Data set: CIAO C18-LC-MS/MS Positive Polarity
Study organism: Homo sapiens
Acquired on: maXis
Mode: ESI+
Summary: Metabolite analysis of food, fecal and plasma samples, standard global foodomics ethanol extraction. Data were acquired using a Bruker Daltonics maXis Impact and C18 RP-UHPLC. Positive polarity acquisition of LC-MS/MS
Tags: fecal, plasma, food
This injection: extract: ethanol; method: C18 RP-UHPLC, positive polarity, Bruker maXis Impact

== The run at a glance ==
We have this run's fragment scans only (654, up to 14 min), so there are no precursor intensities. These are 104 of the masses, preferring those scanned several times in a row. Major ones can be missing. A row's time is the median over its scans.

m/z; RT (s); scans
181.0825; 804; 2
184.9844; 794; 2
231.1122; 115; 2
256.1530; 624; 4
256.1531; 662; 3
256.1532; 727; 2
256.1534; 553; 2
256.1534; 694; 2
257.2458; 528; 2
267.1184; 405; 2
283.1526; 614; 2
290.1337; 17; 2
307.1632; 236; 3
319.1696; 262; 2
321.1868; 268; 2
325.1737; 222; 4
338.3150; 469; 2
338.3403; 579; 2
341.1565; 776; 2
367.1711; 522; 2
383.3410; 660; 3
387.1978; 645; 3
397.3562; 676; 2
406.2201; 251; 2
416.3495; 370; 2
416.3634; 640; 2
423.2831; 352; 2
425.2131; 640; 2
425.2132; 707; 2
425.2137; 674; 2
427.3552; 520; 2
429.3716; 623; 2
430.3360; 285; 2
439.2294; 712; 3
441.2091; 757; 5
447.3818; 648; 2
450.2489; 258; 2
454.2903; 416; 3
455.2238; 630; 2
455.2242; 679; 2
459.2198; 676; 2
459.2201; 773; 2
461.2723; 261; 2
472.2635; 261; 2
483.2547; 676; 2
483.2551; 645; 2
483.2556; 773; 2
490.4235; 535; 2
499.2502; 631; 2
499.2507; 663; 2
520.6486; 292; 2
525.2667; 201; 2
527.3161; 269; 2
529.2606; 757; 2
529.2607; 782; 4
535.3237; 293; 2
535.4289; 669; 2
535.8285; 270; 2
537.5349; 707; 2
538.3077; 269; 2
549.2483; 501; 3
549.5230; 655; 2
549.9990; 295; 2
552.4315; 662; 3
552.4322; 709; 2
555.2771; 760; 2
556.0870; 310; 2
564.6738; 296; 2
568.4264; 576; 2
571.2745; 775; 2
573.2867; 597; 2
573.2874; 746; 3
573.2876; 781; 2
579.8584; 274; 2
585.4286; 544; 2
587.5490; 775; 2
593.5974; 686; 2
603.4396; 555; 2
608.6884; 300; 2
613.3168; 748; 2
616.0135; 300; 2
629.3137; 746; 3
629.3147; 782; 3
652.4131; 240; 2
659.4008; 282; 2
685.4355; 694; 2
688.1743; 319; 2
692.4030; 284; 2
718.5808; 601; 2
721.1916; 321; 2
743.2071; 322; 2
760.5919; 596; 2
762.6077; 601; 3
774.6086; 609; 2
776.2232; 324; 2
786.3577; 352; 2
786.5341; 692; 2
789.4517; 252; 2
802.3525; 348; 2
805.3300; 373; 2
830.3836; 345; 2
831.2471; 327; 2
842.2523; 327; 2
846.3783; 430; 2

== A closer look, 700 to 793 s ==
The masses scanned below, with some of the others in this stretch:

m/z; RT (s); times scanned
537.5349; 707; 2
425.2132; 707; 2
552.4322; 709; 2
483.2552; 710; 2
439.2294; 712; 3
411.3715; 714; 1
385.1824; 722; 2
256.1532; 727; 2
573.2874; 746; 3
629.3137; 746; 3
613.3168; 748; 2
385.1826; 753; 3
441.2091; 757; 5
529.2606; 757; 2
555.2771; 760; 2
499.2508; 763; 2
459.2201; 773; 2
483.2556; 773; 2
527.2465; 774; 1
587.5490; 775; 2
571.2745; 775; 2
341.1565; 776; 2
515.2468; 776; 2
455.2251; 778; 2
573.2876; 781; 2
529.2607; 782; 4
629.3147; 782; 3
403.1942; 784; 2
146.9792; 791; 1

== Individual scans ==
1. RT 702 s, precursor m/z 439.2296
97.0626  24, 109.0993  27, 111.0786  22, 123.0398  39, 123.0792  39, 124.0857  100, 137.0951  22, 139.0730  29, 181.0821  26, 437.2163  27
Tentative composition C21H36NaO8+. The call may need more than this one scan.
Fragment ions: m/z 137.0951 C9H13O+

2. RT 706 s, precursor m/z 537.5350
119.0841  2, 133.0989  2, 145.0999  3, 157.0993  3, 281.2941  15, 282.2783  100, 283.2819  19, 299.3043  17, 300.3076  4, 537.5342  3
[M+H]+ of C34H68N2O2; a weak lead is N-[2-(hexadecanoylamino)ethyl]hexadecanamide, CCCCCCCCCCCCCCCC(=O)NCCNC(=O)CCCCCCCCCCCCCCC or something close to it. Class: Fatty Acyls.
Fragment ions: m/z 281.2941 C18H37N2+; m/z 282.2783 C18H36NO+; m/z 299.3043 C18H39N2O+; m/z 537.5342 C34H69N2O2+ (precursor)

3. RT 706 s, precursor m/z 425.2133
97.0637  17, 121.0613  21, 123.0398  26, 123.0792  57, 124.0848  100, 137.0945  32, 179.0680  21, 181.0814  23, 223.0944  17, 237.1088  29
Ion C20H34NaO8+, likely [M+Na]+ of C20H34O8; structure open. This scan alone may not settle the call.
Fragment ions: m/z 97.0637 C6H9O+; m/z 121.0613 C6H10NaO+; m/z 137.0945 C9H13O+; m/z 181.0814 C8H14NaO3+; m/z 223.0944 C12H15O4+

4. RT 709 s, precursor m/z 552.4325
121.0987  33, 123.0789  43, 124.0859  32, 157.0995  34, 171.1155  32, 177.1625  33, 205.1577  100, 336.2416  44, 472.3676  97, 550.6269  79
Unknown.

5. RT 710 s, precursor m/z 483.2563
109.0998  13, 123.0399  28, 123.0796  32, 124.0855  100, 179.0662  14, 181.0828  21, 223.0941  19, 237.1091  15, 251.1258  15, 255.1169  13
Unassigned.

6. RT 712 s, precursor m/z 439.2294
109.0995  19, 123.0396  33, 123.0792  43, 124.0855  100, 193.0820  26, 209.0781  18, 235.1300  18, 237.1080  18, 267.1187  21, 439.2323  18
Formula candidates: C21H36NaO8+ 0.18.

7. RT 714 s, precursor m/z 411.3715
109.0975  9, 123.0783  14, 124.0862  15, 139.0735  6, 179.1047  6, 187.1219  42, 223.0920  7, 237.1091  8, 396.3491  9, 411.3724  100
Unknown.

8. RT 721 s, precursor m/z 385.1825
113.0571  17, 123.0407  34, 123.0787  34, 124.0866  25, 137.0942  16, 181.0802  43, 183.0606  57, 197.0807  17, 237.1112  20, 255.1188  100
Formula candidates: C17H30NaO8+ 0.08.

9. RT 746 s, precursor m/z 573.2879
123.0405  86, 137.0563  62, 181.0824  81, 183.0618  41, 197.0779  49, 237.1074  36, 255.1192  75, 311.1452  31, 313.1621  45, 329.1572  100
Formula candidates: C26H46NaO12+ 0.09.

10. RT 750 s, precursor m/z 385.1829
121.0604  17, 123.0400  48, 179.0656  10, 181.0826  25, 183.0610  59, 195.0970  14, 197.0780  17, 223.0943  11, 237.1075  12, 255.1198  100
Tentative composition C17H30NaO8+.
Fragment ions: m/z 121.0604 C6H10NaO+; m/z 179.0656 C8H12NaO3+; m/z 183.0610 C7H12NaO4+; m/z 195.0970 C9H16NaO3+ loss of C8H14O5; m/z 223.0943 C10H16NaO4+ loss of C7H14O4; m/z 237.1075 C11H18NaO4+ loss of C6H12O4

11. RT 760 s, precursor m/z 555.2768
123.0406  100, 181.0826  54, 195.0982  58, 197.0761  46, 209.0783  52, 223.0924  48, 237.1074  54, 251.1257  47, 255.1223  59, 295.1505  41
Formula candidates: C26H44NaO11+ 0.10.

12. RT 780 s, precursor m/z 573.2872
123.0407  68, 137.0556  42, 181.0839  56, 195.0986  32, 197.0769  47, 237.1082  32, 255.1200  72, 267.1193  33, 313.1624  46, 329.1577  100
Formula candidates: C26H46NaO12+ 0.10.

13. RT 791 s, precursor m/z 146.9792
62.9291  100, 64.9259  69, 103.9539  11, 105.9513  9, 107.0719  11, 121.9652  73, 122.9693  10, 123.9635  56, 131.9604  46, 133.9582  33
Reads as inorganic or metal-containing ion.

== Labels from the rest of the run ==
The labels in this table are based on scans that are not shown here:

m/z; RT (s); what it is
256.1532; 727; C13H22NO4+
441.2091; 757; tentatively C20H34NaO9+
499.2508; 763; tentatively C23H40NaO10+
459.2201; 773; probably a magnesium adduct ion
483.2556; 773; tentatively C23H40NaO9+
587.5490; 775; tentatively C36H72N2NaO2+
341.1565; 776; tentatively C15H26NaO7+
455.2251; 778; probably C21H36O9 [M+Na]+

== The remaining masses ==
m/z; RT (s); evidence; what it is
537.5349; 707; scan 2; tentatively N-[2-(hexadecanoylamino)ethyl]hexadecanamide or an isomer, C34H68N2O2 [M+H]+, usually a lab contaminant
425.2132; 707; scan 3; probably C20H34O8 [M+Na]+
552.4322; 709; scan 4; unassigned
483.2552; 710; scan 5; unassigned
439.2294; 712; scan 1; tentatively C21H36NaO8+
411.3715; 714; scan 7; unassigned
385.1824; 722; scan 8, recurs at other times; unassigned (perhaps background, or a peak's tail)
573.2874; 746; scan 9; unassigned
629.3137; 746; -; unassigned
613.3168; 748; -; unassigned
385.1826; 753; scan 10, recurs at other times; tentatively C17H30NaO8+ (perhaps background, or a peak's tail)
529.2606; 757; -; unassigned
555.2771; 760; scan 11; unassigned
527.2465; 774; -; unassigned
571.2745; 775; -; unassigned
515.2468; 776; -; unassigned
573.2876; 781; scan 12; unassigned
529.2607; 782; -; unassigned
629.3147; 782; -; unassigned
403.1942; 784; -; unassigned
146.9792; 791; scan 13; probably an inorganic or metal-containing ion